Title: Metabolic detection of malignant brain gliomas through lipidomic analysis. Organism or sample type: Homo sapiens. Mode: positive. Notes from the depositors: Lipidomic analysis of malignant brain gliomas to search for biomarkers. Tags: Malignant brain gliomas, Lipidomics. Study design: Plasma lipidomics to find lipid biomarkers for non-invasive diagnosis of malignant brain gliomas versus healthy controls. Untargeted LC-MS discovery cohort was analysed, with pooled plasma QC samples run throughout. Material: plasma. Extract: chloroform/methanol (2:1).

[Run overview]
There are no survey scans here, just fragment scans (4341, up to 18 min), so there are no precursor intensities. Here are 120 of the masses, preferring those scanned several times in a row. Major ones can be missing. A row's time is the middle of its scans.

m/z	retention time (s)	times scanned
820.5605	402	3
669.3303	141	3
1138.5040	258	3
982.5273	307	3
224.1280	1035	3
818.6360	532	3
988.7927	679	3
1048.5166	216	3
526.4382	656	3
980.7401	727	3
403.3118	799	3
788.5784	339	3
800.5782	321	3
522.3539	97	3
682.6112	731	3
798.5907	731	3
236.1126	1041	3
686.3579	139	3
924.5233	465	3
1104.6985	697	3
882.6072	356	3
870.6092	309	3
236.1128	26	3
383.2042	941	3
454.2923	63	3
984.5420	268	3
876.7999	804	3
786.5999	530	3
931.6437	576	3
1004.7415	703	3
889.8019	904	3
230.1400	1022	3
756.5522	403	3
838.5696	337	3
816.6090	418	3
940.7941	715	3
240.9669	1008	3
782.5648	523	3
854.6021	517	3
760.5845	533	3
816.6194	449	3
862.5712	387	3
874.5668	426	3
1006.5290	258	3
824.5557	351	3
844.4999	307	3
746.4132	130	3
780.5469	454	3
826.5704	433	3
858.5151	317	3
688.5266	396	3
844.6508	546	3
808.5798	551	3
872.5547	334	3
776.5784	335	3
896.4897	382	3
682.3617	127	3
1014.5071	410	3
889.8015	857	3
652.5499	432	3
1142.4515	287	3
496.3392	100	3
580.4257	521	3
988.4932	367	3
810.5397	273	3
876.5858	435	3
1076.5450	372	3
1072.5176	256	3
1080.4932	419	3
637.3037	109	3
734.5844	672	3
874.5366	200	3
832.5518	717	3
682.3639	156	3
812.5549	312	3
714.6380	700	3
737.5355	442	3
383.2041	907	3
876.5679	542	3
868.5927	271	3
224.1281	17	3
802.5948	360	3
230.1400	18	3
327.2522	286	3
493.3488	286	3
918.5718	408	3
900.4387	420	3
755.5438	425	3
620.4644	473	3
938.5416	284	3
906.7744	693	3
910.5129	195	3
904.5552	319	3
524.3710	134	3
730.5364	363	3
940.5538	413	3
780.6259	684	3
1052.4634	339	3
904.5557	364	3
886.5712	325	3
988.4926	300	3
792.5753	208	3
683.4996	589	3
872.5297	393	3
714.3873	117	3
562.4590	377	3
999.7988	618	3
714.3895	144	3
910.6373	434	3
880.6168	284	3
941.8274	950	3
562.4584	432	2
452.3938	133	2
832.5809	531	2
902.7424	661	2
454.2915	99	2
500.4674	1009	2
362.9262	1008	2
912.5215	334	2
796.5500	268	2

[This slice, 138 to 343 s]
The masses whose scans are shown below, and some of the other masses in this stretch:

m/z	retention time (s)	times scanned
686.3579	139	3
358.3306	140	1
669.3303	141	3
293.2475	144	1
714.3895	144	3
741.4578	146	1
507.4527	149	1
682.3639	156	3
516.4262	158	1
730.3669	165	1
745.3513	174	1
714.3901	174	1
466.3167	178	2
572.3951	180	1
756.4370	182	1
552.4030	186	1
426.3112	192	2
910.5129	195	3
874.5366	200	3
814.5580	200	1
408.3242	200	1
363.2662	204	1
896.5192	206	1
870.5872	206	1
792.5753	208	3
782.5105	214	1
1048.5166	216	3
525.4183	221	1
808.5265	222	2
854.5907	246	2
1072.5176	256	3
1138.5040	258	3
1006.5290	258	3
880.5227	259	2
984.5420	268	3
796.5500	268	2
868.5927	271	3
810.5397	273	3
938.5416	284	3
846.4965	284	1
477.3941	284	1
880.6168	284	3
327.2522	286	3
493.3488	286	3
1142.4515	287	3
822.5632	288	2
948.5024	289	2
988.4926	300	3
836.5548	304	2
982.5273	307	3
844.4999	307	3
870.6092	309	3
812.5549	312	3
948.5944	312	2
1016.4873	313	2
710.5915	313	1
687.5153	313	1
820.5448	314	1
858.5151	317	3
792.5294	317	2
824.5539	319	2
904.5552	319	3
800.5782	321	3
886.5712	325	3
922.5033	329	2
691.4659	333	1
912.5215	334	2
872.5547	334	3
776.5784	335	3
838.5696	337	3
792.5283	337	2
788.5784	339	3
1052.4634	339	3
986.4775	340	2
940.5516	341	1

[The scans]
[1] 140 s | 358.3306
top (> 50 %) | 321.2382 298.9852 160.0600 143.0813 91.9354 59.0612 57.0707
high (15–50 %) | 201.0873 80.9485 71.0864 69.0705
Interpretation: Tentative composition C21H44NO3+. Much of the strong signal is not assigned to this ion.

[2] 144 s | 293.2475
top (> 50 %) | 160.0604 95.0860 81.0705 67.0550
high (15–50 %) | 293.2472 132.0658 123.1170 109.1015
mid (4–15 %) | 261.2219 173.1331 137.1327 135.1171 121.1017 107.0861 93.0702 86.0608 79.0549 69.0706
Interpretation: A weak lead: FA 18:3 methyl ester, C19H32O2, [M+H]+. Confidence 0.82.
Assigned peaks: 67.0550 = C5H7+ | 69.0706 = C5H9+ | 79.0549 = C6H7+ | 81.0705 = C6H9+ | 93.0702 = C7H9+ | 95.0860 = C7H11+ | 107.0861 = C8H11+ | 109.1015 = C8H13+ | 121.1017 = C9H13+ | 123.1170 = C9H15+ | 135.1171 = C10H15+ | 137.1327 = C10H17+ | 261.2219 = C18H29O+ (loss of CH4O) | 293.2472 = C19H33O2+ (precursor)

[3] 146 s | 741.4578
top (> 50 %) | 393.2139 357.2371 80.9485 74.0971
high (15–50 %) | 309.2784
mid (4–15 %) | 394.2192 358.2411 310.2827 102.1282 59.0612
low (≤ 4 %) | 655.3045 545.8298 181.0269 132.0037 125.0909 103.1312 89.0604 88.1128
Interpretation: By mass alone: 102.1282 C6H16N+, 74.0971 C4H12N+, 59.0612 C2H7N2+. Formula: undetermined. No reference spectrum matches.

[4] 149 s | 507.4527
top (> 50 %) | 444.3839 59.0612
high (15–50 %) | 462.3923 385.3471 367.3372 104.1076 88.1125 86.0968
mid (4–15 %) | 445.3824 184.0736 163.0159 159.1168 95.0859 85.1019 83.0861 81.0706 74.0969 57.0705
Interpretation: By mass alone: 159.1168 C12H15+, 104.1076 C5H14NO+, 95.0859 C7H11+, 88.1125 C5H14N+, 86.0968 C5H12N+, 85.1019 C6H13+, 83.0861 C6H11+, 81.0706 C6H9+, 74.0969 C4H12N+, 59.0612 C2H7N2+, 57.0705 C4H9+. Commonly read as 104.1076 (choline), though other structures fit. Ranked ion formulas (unconfirmed): C31H59N2O3+, score 0.13. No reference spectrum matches.

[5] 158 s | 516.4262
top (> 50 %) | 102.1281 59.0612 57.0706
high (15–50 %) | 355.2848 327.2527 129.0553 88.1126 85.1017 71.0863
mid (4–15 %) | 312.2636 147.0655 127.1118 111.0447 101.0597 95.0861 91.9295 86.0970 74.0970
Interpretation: The ion is C29H58NO6+. Confidence 0.96.
Assigned peaks: 57.0706 = C4H9+ | 71.0863 = C5H11+ | 85.1017 = C6H13+ | 95.0861 = C7H11+ | 101.0597 = C5H9O2+ | 111.0447 = C6H7O2+ | 127.1118 = C8H15O+ | 129.0553 = C6H9O3+ | 147.0655 = C6H11O4+ | 327.2527 = C19H35O4+ | 355.2848 = C21H39O4+

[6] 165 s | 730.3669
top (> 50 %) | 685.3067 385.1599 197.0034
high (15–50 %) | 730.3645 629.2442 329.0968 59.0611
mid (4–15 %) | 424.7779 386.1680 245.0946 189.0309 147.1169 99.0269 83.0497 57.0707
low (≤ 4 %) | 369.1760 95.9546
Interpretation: By mass alone: 147.1169 C11H15+, 83.0497 C5H7O+, 59.0611 C2H7N2+, 57.0707 C4H9+. Formula: undetermined. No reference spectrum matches.

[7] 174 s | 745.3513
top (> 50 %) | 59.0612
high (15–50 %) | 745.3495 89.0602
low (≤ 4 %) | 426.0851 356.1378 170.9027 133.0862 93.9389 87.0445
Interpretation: By mass alone: 89.0602 C4H9O2+, 59.0612 C2H7N2+. Commonly read as 89.0602 (polyethylene glycol unit), though other structures fit. Formula: undetermined. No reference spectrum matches.

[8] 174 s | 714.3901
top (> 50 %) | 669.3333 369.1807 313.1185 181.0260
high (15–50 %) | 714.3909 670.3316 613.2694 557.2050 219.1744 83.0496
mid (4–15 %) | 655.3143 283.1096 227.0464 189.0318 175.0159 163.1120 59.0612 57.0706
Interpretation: Mass differences fit C2H7N to 669.3333. By mass alone: 59.0612 C2H7N2+, 57.0706 C4H9+. Formula: undetermined. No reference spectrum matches.

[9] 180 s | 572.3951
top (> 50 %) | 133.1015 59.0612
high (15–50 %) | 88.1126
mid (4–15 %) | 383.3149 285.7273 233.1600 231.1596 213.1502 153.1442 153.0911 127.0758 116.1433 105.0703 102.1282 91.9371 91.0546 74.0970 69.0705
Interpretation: Tentative composition C34H54NO6+. Confidence 0.82.
Assigned peaks: 69.0705 = C5H9+ | 91.0546 = C7H7+ | 105.0703 = C8H9+ | 127.0758 = C7H11O2+ | 133.1015 = C10H13+ | 153.0911 = C9H13O2+ | 213.1502 = C12H21O3+ | 231.1596 = C12H23O4+ | 383.3149 = C23H43O4+

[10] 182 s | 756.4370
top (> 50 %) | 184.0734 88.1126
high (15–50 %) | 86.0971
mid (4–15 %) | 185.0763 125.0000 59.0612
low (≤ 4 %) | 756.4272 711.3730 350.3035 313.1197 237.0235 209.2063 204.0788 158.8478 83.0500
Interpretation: By mass alone: 88.1126 C5H14N+, 86.0971 C5H12N+, 59.0612 C2H7N2+. Formula: undetermined. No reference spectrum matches.

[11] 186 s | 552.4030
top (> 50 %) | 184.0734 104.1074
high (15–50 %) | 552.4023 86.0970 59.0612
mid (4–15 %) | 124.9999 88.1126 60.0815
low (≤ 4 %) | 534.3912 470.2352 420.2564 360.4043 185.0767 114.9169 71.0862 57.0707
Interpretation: C28H59NO7P+; most likely C28H58NO7P as [M+H]+. No structure assigned. Confidence 0.98. Class: Glycerophospholipids.
Assigned peaks: 60.0815 = C3H10N+ | 86.0970 = C5H12N+ | 88.1126 = C5H14N+ | 104.1074 = C5H14NO+ | 124.9999 = C2H6O4P+ | 552.4023 = C28H59NO7P+ (precursor)

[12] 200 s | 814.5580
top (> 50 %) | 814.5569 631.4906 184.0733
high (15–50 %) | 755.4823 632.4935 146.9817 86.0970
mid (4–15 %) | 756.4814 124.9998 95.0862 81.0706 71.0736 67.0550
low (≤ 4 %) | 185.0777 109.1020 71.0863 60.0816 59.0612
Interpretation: Probably PC 34:1;O2, C42H82NO10P, as [M+Na]+. Confidence 0.78.
Assigned peaks: 67.0550 = C5H7+ | 81.0706 = C6H9+ | 86.0970 = C5H12N+ | 95.0862 = C7H11+ | 146.9817 = C2H5NaO4P+ | 755.4823 = C39H73NaO10P+ (loss of C3H9N) | 756.4814 = C38H72NNaO10P+ (loss of C4H10) | 814.5569 = C42H82NNaO10P+ (precursor)

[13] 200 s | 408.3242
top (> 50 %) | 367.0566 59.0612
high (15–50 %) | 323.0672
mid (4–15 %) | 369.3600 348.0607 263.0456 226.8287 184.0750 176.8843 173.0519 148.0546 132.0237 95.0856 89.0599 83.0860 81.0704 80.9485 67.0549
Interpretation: By mass alone: 95.0856 C7H11+, 89.0599 C4H9O2+, 83.0860 C6H11+, 81.0704 C6H9+, 67.0549 C5H7+, 59.0612 C2H7N2+. Formula: undetermined. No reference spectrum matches.

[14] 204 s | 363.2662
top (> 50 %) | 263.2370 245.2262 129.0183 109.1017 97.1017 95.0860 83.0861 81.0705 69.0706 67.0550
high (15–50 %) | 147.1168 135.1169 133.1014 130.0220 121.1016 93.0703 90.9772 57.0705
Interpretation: Ranked ion formulas (unconfirmed): C19H40O4P+, score 0.50; C26H35O+, score 0.27. Top candidate: [M+H]+ of C19H39O4P. Under C19H40O4P+: assigned product ions: 263.2370 C18H31O+, 245.2262 C18H29+, 147.1168 C11H15+, 135.1169 C10H15+, 133.1014 C10H13+, 121.1016 C9H13+, 109.1017 C8H13+, 97.1017 C7H13+, 95.0860 C7H11+, 93.0703 C7H9+, 83.0861 C6H11+, 81.0705 C6H9+, 69.0706 C5H9+, 67.0550 C5H7+, 57.0705 C4H9+. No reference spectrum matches.

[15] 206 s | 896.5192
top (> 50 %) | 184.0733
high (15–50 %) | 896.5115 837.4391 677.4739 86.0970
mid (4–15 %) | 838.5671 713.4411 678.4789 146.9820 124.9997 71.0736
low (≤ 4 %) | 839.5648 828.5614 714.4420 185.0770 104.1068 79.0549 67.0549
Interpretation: Tentative composition C45H80NNaO13P+. Another ion of the same compound would help confirm this. Confidence 0.53.
Assigned peaks: 86.0970 = C5H12N+ | 146.9820 = C2H5NaO4P+

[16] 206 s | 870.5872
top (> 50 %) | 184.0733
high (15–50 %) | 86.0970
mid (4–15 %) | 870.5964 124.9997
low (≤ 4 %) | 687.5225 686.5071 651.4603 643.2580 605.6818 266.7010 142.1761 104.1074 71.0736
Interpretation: Tentative composition C47H85NO11P+. Another ion of the same compound would help confirm this. Confidence 0.53.
Assigned peaks: 86.0970 = C5H12N+ | 124.9997 = C2H6O4P+ | 870.5964 = C47H85NO11P+ (precursor)

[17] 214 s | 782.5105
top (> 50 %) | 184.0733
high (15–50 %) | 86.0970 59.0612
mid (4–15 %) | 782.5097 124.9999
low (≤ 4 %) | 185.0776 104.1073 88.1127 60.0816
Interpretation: By mass alone: 86.0970 C5H12N+, 59.0612 C2H7N2+. Formula: undetermined. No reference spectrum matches.

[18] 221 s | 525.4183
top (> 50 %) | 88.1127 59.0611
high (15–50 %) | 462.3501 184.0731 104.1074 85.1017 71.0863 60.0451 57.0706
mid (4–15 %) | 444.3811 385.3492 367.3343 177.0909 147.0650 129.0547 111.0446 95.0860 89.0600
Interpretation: By mass alone: 104.1074 C5H14NO+, 95.0860 C7H11+, 89.0600 C4H9O2+, 88.1127 C5H14N+, 85.1017 C6H13+, 71.0863 C5H11+, 60.0451 C2H6NO+, 59.0611 C2H7N2+, 57.0706 C4H9+. Commonly read as 104.1074 (choline), though other structures fit. Formula: undetermined. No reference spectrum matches.

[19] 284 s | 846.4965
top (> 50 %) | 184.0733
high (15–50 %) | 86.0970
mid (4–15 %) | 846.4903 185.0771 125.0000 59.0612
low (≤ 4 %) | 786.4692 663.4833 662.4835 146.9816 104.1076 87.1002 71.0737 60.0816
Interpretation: By mass alone: 86.0970 C5H12N+, 59.0612 C2H7N2+. Formula: undetermined. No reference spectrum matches.

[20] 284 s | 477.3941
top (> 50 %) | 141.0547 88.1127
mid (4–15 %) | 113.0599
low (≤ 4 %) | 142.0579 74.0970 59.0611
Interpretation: Tentative composition C30H53O4+. Another ion of the same compound would help confirm this. Much of the strong signal is not assigned to this ion.

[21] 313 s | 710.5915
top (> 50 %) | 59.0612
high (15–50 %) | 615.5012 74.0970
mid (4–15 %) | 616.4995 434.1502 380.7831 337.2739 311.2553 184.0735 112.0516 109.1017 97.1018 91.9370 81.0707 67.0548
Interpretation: By mass alone: 97.1018 C7H13+, 81.0707 C6H9+, 74.0970 C4H12N+, 67.0548 C5H7+, 59.0612 C2H7N2+. Formula: undetermined. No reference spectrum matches.

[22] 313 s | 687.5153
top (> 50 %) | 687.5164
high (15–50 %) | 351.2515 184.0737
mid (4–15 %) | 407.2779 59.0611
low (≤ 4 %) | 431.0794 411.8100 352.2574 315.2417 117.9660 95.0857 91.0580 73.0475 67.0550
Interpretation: By mass alone: 95.0857 C7H11+, 67.0550 C5H7+, 59.0611 C2H7N2+. Formula: undetermined. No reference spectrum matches.

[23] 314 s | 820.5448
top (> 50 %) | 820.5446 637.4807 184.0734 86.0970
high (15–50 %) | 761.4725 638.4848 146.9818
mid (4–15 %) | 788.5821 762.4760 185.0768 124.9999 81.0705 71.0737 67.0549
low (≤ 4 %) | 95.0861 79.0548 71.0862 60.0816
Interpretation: Tentative composition C44H80NNaO9P+. Confidence 0.76.
Assigned peaks: 67.0549 = C5H7+ | 81.0705 = C6H9+ | 86.0970 = C5H12N+ | 146.9818 = C2H5NaO4P+ | 761.4725 = C41H71NaO9P+ (loss of C3H9N) | 820.5446 = C44H80NNaO9P+ (precursor)

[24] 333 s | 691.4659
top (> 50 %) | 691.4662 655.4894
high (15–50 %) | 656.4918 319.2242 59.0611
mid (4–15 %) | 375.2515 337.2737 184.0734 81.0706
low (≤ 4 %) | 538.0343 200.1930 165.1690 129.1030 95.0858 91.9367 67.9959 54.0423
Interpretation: Mass differences fit HCl to 655.4894. By mass alone: 81.0706 C6H9+, 59.0611 C2H7N2+. Formula: undetermined. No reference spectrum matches.

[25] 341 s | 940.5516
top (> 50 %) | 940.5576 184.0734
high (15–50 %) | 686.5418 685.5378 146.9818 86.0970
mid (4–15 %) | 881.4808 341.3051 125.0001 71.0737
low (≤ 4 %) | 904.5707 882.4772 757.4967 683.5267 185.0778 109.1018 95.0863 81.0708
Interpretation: Mass differences fit C3H9N to 881.4808. By mass alone: 86.0970 C5H12N+. Formula: undetermined. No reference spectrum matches.

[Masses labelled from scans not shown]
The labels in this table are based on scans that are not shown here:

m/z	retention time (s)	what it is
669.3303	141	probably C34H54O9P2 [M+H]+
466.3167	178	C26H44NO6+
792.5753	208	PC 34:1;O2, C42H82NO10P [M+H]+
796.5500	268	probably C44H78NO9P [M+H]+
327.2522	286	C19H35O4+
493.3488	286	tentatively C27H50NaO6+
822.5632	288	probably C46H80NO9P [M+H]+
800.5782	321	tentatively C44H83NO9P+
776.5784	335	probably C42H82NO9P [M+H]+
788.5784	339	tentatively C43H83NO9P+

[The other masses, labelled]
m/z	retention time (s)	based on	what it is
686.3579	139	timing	probably [M+NH4]+ of the molecule that gives 669.3303 (C34H54O9P2)
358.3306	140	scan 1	tentatively C21H44NO3+ (the spectrum may be mixed)
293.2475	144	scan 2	tentatively FA 18:3 methyl ester, C19H32O2 [M+H]+
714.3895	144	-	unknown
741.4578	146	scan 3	unknown
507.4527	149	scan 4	unknown
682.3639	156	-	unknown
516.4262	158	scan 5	C29H58NO6+
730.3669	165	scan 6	unknown
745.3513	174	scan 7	unknown
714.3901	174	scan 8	unknown
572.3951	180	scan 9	tentatively C34H54NO6+
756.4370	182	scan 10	unknown
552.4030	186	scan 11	probably C28H58NO7P [M+H]+
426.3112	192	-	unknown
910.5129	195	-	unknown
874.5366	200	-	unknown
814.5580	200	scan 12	likely PC 34:1;O2, C42H82NO10P [M+Na]+
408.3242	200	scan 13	unknown
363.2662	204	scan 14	unknown
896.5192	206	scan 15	tentatively C45H80NNaO13P+
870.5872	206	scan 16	tentatively C47H85NO11P+
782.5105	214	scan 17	unknown
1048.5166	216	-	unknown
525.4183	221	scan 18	unknown
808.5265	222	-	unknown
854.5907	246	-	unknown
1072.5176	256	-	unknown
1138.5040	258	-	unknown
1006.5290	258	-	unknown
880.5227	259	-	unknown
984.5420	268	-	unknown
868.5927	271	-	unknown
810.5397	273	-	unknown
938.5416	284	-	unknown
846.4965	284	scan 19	unknown
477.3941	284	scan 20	tentatively C30H53O4+ (the spectrum may be mixed)
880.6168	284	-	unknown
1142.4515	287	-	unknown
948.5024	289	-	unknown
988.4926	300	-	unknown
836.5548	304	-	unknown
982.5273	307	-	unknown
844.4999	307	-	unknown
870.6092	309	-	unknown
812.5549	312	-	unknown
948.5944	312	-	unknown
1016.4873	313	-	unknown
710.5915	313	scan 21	unknown
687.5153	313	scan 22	unknown
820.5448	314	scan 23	tentatively C44H80NNaO9P+
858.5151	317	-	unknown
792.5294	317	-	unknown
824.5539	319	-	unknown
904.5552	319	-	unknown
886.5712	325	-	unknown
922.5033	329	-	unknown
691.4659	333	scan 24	unknown
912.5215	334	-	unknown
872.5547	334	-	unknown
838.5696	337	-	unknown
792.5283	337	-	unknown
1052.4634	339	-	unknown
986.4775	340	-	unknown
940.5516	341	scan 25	unknown

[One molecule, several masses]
- At 141 s, 2 masses probably come from one molecule, C34H54O9P2: 669.3303 [M+H]+ and 686.3579 [M+NH4]+.